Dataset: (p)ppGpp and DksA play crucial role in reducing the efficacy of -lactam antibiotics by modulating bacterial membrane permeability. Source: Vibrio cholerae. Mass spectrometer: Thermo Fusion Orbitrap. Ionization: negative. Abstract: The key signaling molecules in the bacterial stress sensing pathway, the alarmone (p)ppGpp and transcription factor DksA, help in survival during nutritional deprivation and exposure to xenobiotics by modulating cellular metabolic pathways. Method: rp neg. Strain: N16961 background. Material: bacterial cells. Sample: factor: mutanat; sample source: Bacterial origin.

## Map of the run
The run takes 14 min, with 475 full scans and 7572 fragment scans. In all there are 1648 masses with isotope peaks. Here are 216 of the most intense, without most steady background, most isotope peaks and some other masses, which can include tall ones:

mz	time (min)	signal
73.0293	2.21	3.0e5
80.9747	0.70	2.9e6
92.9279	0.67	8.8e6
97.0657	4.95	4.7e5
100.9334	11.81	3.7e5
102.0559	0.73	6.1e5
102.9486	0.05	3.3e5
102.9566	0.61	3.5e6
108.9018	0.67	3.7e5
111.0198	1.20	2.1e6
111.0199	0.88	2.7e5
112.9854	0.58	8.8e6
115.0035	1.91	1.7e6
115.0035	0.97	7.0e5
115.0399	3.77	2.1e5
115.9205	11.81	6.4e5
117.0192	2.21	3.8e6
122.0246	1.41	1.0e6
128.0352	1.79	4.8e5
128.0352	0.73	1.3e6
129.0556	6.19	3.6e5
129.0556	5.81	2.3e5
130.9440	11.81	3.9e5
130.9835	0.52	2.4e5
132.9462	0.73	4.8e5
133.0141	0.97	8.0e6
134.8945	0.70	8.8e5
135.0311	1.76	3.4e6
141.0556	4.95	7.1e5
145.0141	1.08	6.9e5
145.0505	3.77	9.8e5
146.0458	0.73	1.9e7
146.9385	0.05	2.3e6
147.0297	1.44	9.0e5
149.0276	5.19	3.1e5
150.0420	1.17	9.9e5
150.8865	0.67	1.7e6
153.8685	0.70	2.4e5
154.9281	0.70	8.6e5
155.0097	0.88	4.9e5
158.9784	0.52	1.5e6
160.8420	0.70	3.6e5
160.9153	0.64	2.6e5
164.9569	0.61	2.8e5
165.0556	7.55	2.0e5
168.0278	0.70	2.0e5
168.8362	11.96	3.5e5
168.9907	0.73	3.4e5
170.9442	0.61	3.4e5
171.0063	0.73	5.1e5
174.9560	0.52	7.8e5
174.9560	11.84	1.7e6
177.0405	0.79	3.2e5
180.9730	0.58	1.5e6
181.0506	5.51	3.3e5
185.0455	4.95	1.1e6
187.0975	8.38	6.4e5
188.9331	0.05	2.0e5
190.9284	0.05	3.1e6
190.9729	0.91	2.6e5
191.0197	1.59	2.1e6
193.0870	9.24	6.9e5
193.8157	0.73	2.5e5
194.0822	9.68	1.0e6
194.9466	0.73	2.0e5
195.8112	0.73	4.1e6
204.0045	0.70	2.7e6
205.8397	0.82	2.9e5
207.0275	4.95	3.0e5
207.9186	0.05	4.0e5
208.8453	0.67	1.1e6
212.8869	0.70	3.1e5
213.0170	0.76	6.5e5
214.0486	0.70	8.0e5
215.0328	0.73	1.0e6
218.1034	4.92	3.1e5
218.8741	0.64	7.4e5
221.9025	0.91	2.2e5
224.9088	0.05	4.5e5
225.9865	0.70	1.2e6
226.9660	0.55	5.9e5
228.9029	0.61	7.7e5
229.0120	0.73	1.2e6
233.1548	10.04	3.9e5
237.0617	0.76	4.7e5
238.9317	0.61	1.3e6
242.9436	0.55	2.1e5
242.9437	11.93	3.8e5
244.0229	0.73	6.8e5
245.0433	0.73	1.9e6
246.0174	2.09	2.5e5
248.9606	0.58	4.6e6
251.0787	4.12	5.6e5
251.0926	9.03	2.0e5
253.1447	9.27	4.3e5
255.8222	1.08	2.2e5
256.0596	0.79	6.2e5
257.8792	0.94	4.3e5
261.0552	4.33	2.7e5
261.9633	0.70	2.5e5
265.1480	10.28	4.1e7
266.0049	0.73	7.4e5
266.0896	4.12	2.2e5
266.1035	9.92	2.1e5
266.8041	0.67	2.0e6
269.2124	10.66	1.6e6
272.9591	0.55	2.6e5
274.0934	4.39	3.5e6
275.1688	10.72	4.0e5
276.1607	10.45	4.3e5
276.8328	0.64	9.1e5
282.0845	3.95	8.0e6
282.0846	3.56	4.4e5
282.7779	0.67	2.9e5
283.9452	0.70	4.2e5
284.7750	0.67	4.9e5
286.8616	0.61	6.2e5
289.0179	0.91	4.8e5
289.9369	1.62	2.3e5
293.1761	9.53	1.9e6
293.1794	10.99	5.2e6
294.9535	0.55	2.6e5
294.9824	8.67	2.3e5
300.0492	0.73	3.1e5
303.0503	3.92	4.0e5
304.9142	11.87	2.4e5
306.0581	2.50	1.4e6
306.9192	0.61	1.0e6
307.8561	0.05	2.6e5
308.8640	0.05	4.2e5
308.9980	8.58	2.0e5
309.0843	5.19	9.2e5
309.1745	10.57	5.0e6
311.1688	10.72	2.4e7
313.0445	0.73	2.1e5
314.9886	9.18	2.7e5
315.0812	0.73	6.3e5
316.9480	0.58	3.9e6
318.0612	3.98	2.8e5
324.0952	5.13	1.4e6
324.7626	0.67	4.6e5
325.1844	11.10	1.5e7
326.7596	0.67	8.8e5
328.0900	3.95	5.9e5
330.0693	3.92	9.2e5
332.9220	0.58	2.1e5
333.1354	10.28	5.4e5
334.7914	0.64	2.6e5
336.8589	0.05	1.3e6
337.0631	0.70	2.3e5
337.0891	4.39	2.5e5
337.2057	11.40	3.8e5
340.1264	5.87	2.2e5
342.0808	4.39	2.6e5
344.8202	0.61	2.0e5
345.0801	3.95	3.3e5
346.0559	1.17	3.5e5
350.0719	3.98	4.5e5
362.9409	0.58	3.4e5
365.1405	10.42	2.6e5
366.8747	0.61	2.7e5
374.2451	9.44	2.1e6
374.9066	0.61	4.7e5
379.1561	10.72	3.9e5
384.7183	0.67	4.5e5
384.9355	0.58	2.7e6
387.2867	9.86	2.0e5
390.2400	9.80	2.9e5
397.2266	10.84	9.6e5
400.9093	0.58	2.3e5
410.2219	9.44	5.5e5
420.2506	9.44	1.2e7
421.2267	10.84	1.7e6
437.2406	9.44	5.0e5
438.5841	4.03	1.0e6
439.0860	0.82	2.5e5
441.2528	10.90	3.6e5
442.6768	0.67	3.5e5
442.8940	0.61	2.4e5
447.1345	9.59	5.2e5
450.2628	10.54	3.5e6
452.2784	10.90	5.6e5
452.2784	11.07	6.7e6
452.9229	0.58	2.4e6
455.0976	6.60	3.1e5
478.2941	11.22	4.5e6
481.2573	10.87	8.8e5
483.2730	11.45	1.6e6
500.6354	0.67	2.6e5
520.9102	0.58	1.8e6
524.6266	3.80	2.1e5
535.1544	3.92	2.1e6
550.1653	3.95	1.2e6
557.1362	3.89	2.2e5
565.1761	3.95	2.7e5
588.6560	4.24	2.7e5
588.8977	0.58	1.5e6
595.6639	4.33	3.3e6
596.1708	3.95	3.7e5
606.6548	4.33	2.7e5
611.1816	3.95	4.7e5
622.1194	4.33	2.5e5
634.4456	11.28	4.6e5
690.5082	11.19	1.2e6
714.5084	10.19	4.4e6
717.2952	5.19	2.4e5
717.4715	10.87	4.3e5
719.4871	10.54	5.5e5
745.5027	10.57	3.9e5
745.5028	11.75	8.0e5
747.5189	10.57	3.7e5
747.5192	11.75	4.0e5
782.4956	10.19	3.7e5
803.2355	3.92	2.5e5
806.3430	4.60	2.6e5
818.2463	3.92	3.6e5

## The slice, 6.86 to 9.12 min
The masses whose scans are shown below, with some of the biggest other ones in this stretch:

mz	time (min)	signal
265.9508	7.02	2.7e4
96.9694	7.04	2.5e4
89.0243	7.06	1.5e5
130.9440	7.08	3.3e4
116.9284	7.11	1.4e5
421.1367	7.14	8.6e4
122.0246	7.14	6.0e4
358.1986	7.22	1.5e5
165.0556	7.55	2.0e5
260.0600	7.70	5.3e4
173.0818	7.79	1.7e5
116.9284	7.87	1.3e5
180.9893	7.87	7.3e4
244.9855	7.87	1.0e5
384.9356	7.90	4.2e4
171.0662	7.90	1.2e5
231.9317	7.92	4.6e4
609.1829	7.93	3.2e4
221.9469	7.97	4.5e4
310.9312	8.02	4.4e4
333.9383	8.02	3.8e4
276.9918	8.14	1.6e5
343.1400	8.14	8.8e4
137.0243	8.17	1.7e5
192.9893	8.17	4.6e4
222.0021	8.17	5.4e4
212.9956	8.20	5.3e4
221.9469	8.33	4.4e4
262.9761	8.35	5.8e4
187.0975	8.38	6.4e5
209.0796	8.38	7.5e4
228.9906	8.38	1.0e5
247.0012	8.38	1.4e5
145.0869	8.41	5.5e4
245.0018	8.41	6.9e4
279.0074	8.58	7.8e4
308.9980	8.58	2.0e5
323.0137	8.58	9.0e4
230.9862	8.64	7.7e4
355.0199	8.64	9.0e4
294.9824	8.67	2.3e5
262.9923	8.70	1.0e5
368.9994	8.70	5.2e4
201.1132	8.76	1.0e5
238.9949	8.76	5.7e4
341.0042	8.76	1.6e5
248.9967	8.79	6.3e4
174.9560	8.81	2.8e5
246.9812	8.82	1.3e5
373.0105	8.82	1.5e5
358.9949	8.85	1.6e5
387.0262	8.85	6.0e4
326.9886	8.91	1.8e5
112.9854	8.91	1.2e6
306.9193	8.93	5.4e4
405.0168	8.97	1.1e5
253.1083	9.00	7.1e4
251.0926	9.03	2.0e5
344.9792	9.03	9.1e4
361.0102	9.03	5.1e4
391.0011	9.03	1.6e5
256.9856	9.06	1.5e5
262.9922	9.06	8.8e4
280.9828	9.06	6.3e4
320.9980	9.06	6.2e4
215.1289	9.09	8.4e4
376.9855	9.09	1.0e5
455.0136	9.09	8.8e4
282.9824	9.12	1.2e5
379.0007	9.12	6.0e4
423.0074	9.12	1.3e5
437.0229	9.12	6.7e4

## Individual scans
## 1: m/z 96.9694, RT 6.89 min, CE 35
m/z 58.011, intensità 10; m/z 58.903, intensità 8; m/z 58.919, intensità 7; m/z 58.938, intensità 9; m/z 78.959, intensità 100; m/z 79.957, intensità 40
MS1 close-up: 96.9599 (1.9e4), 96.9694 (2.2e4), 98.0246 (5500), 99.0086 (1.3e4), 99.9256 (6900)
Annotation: Likely inorganic or metal-containing ion.

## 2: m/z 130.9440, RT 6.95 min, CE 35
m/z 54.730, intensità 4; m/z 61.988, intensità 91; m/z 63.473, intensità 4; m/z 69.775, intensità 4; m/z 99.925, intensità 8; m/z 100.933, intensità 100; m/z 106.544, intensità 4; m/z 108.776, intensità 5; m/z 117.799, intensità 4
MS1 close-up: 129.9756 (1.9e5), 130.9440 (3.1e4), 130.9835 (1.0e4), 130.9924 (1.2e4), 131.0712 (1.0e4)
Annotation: Likely inorganic or metal-containing ion. The spectrum may be mixed.

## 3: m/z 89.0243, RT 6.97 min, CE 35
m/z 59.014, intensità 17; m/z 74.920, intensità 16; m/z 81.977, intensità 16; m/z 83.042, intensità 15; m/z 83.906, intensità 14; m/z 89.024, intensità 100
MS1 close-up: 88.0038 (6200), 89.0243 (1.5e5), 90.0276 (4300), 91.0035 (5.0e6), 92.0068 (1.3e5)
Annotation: Best ion formula, uncertain: C3H5O3-.

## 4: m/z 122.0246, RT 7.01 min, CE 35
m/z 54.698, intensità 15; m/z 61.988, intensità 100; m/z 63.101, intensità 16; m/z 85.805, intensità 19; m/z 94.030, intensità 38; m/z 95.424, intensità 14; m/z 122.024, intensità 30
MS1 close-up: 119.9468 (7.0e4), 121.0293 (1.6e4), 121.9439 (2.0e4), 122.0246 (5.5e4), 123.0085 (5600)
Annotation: Best ion formula, uncertain: C6H4NO2-. Some main peaks are unassigned, so the spectrum may be mixed.

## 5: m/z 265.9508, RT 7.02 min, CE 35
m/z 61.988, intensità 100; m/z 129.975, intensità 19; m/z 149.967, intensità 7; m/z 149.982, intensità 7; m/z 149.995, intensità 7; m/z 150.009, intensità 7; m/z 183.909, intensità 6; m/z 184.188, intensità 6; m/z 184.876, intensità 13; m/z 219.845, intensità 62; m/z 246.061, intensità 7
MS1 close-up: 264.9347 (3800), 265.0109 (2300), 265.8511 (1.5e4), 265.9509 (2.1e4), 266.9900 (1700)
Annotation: Reads as salt cluster ion (C3H3NO9Na3-).

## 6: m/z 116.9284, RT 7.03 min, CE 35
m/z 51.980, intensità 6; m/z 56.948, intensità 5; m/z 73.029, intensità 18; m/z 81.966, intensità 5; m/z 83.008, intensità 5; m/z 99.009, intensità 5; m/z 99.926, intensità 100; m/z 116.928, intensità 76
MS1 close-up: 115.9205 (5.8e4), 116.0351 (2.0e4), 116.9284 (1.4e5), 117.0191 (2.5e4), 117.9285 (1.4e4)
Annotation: No confident formula. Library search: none.

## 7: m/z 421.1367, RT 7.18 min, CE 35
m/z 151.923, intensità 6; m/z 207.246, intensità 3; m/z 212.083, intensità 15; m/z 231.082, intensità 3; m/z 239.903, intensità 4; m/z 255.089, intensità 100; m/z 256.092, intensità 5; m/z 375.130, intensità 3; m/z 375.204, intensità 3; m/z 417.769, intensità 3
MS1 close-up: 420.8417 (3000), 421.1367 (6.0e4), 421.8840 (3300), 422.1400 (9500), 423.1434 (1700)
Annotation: The ion is C18H21N4O8-. Likely class: Pteridines and derivatives.
Peaks: 212.083 C12H10N3O-; 255.089 C13H11N4O2-

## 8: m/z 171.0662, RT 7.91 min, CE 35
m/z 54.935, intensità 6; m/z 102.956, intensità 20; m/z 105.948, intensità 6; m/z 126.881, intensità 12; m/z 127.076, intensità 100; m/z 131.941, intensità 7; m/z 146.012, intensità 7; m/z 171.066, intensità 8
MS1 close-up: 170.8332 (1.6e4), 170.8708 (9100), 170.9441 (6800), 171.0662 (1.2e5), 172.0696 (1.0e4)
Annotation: Ion C8H11O4-, likely [M-H]- of C8H12O4; structure open.
Peaks: 127.076 C7H11O2- (loss of CO2); 171.066 C8H11O4- (precursor)
Chance of each structure for C8H12O4 [M-H]-: 1,4-Cyclohexanedicarboxylic acid, O=C(O)C1CCC(C(=O)O)CC1 20%; cyclohexane-1,1-dicarboxylic acid, O=C(O)C1(C(=O)O)CCCCC1 7%; 1,2-Cyclohexanedicarboxylic acid, O=C(O)C1CCCCC1C(=O)O 6%; 1,3-Cyclohexanedicarboxylic acid, O=C(O)C1CCCC(C(=O)O)C1 5%; other 62%

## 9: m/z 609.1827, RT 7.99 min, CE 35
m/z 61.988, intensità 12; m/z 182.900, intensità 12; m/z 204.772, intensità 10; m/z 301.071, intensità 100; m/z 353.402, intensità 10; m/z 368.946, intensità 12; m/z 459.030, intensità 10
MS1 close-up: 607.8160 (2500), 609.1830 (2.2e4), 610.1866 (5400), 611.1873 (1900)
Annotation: The ion is C28H33O15-.
Peaks: 301.071 C16H13O6-

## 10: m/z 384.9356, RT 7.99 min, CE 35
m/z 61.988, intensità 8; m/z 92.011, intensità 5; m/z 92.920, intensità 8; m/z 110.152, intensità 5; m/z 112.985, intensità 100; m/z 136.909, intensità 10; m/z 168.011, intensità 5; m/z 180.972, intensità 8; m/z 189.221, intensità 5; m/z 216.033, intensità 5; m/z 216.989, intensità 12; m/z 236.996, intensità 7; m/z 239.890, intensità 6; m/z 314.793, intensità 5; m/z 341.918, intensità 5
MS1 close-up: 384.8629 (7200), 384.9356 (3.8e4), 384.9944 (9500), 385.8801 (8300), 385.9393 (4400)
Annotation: Reads as salt cluster ion (C6O6F9Na2-).

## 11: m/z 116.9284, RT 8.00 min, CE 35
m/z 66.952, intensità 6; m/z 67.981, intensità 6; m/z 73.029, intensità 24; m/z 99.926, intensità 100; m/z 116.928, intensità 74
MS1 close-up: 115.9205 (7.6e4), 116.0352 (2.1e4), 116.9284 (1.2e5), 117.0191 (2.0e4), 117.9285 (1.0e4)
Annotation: Likely inorganic or metal-containing ion.

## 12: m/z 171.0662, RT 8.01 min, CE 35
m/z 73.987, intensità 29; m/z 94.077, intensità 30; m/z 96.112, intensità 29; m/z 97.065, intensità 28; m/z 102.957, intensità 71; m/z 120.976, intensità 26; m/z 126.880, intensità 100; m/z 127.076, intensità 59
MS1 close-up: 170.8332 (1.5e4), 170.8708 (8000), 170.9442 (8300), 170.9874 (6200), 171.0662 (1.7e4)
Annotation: Best ion formula, uncertain: C8H11O4-. Some main peaks are unassigned, so the spectrum may be mixed. The spectrum may be mixed.

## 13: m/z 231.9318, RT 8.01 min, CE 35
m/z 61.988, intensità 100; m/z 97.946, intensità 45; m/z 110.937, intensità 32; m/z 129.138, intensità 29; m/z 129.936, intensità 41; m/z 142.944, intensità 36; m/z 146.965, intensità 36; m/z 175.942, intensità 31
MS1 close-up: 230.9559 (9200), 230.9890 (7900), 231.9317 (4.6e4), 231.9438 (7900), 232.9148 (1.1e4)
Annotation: Likely inorganic or metal-containing ion.

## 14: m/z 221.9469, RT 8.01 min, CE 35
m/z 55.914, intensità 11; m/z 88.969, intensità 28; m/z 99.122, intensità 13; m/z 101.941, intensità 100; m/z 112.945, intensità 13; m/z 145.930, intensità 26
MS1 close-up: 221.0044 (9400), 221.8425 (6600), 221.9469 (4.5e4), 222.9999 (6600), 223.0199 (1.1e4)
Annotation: Likely inorganic or metal-containing ion.

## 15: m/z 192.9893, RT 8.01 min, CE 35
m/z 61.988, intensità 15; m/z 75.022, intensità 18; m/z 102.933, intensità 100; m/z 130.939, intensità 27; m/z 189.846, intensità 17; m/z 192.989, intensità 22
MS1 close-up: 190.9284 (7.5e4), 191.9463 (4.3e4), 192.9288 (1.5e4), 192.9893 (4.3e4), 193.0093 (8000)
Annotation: Likely inorganic or metal-containing ion.

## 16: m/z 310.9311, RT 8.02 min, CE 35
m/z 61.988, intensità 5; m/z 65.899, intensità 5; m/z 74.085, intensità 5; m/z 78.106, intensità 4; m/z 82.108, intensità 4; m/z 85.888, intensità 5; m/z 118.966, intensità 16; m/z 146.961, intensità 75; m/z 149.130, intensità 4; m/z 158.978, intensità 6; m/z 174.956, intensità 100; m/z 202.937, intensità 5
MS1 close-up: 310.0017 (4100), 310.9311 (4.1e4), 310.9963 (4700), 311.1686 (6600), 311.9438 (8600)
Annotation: Likely inorganic or metal-containing ion.

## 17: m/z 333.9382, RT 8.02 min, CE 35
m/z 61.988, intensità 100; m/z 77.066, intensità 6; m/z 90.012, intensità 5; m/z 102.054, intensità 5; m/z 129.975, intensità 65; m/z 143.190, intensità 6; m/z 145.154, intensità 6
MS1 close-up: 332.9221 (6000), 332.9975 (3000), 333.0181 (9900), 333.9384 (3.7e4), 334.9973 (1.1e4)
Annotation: Reads as salt cluster ion (C4NO7F6Na2-). This scan alone may not settle the call.

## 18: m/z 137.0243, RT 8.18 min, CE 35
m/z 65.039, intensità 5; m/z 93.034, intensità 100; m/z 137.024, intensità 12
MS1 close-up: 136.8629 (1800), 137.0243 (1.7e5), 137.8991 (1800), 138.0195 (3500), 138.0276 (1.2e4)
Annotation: The ion is C7H5O3-.
Peaks: 65.039 C5H5- (loss of C2O3); 93.034 C6H5O- (loss of CO2); 137.024 C7H5O3- (precursor)

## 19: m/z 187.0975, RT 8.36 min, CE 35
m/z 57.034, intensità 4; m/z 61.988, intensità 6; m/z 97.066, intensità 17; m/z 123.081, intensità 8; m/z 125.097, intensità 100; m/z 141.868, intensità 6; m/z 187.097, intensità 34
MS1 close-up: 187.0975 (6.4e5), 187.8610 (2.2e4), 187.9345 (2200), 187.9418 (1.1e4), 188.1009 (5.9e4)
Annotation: Ion C9H15O4-, likely [M-H]- of C9H16O4; structure open.
Peaks: 57.034 C3H5O-; 97.066 C6H9O- (loss of C3H6O3); 123.081 C8H11O- (loss of CH2O2 + H2O); 125.097 C8H13O- (loss of CH2O3); 187.097 C9H15O4- (precursor)
Chance of each structure for C9H16O4 [M-H]-: Azelaic acid, O=C(O)CCCCCCCC(=O)O 29%; other 71%

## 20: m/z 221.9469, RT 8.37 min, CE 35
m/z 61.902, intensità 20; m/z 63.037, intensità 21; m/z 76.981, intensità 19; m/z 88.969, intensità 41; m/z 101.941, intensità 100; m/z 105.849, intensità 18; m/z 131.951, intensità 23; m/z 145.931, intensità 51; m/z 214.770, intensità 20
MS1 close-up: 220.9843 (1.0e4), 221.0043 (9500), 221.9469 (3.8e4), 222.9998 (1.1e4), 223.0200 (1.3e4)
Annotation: Likely metal adduct ion.

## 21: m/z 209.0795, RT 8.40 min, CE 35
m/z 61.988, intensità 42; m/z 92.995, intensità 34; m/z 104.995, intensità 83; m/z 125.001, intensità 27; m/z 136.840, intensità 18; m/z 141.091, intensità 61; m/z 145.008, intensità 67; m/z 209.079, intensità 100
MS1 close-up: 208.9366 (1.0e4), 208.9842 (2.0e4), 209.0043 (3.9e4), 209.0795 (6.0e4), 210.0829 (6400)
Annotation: Appears at about the same time as scan 19, and together they fit one molecule, C9H16O4, as [M-H]- there and [M+Na-2H]- here. The ion is then C9H14NaO4-.
Peaks: 92.995 C3H2NaO2-; 104.995 C4H2NaO2-; 141.091 C8H13O2- (loss of CHNaO2); 209.079 C9H14NaO4- (precursor)

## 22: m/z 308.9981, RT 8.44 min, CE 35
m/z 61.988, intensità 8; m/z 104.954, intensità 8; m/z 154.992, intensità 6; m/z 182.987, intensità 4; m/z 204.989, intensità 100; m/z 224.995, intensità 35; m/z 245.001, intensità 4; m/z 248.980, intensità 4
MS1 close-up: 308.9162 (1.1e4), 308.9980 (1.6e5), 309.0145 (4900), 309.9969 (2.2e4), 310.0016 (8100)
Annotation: Ion C7H5F7NaO4-, likely [M-H+HCOONa]- of C6H5F7O2; structure open. This ion alone may not settle the call.
Peaks: 224.995 C6H3F5NaO2- (loss of CH2F2O2); 245.001 C6H4F6NaO2- (loss of CHFO2); 248.980 C7F7O2-

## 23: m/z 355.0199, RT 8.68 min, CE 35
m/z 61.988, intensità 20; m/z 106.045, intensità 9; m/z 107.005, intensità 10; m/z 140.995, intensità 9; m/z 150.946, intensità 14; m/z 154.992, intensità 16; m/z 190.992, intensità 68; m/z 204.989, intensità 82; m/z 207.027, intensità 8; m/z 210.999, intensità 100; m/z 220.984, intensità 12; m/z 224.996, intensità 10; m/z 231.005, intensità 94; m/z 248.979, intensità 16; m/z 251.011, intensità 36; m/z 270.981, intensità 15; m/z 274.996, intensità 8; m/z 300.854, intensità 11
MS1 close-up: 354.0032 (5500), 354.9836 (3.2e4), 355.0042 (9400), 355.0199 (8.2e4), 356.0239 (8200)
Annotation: No confident formula. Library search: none.

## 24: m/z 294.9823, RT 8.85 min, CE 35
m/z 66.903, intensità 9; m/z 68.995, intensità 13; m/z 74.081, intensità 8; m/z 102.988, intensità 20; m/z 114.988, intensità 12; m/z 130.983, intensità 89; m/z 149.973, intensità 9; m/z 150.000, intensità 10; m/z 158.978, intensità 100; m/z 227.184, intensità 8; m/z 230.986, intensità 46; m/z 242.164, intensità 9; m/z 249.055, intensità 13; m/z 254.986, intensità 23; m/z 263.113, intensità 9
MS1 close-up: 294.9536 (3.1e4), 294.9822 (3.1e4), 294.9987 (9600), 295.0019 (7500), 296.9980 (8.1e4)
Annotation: Likely inorganic or metal-containing ion. The spectrum may be mixed.

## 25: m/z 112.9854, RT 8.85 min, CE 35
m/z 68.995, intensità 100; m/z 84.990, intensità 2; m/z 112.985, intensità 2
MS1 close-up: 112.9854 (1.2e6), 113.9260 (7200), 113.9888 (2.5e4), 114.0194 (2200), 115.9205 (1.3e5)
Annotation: Likely Trifluoroacetic acid, O=C(O)C(F)(F)F (C2HF3O2, [M-H]-).
Peaks: 68.995 CF3- (loss of CO2); 112.985 C2F3O2- (precursor)
Chance of each structure for C2HF3O2 [M-H]-: Trifluoroacetic acid, O=C(O)C(F)(F)F 81%; other 19%

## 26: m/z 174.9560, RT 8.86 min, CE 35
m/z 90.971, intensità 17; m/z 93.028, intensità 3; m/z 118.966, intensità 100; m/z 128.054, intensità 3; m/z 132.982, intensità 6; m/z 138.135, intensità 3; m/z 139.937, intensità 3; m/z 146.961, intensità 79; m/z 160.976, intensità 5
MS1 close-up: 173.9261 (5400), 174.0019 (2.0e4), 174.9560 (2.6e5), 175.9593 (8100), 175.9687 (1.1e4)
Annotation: Reads as calcium adduct ion (CaC3H3O6-).

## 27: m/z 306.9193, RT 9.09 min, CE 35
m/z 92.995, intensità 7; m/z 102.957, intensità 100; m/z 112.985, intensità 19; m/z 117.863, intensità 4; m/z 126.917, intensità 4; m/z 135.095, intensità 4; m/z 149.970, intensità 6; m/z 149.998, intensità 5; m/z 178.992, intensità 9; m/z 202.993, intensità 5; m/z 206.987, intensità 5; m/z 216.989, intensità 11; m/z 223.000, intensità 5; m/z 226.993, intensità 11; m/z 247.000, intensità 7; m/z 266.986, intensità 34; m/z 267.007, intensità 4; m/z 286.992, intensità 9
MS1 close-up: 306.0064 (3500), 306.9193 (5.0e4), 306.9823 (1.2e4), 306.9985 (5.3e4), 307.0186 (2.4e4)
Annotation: Likely inorganic or metal-containing ion. This scan alone may not settle the call. The spectrum may be mixed.

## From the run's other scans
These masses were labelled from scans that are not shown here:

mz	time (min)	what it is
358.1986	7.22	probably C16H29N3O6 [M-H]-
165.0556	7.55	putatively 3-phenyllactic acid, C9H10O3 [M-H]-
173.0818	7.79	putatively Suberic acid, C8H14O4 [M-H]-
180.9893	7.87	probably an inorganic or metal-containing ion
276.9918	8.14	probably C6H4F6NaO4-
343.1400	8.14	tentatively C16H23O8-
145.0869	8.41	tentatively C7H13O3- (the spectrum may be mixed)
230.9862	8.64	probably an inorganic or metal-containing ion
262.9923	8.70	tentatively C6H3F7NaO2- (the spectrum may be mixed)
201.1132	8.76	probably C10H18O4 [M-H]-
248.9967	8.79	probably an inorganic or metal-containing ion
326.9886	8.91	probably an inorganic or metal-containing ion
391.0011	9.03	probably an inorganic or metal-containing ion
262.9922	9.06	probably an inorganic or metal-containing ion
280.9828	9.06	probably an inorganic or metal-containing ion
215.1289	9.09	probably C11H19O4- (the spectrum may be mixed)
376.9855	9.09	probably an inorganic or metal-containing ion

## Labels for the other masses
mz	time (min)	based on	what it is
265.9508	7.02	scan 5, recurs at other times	probably a salt cluster ion (perhaps background, or a peak's tail)
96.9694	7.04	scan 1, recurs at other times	probably an inorganic or metal-containing ion (perhaps background, or a peak's tail)
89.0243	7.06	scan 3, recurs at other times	tentatively C3H5O3- (perhaps background, or a peak's tail)
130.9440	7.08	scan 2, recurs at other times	probably an inorganic or metal-containing ion (perhaps background, or a peak's tail)
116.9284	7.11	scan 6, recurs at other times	unknown (perhaps background, or a peak's tail)
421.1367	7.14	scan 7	C18H21N4O8-
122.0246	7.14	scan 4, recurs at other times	tentatively C6H4NO2- (the spectrum may be mixed) (perhaps background, or a peak's tail)
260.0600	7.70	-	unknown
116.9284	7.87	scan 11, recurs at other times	probably an inorganic or metal-containing ion (perhaps background, or a peak's tail)
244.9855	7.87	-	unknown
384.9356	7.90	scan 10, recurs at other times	probably a salt cluster ion (perhaps background, or a peak's tail)
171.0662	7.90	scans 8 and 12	probably C8H12O4 [M-H]-
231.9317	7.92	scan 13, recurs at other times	probably an inorganic or metal-containing ion (perhaps background, or a peak's tail)
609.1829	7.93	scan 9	C28H33O15-
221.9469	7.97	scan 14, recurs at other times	probably an inorganic or metal-containing ion (perhaps background, or a peak's tail)
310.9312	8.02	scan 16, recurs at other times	probably an inorganic or metal-containing ion (perhaps background, or a peak's tail)
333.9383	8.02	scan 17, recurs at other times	probably a salt cluster ion (perhaps background, or a peak's tail)
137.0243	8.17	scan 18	C7H5O3-
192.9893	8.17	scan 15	probably an inorganic or metal-containing ion
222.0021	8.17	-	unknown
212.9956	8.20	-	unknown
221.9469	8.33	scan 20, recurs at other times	probably a metal adduct ion (perhaps background, or a peak's tail)
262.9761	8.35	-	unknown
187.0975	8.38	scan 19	probably C9H16O4 [M-H]-
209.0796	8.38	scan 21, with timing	probably [M+Na-2H]- of the molecule that gives 187.0975 (C9H16O4)
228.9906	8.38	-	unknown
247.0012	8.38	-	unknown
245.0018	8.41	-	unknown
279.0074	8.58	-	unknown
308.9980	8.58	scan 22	probably C6H5F7O2 [M-H+HCOONa]-
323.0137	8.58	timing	probably [M-H+CH3COONa]- of the molecule that gives 308.9980 (C6H5F7O2)
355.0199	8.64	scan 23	unknown
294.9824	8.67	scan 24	probably an inorganic or metal-containing ion
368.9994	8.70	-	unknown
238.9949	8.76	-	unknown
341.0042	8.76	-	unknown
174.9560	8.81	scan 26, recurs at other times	probably a calcium adduct ion (perhaps background, or a peak's tail)
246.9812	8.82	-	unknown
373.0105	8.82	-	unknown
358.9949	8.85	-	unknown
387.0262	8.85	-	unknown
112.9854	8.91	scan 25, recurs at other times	likely Trifluoroacetic acid, C2HF3O2 [M-H]-, usually a lab contaminant (perhaps background, or a peak's tail)
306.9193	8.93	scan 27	probably an inorganic or metal-containing ion
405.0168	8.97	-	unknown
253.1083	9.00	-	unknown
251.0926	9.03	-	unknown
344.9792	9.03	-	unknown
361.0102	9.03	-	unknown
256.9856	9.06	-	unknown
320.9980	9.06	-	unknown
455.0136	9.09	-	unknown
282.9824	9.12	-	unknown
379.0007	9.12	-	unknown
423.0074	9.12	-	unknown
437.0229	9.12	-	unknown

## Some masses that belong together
- At 8.38 min, 2 masses probably come from one molecule, C9H16O4: 187.0975 [M-H]- and 209.0796 [M+Na-2H]-.
- At 8.58 min, 2 masses probably come from one molecule, C6H5F7O2: 308.9980 [M-H+HCOONa]- and 323.0137 [M-H+CH3COONa]-.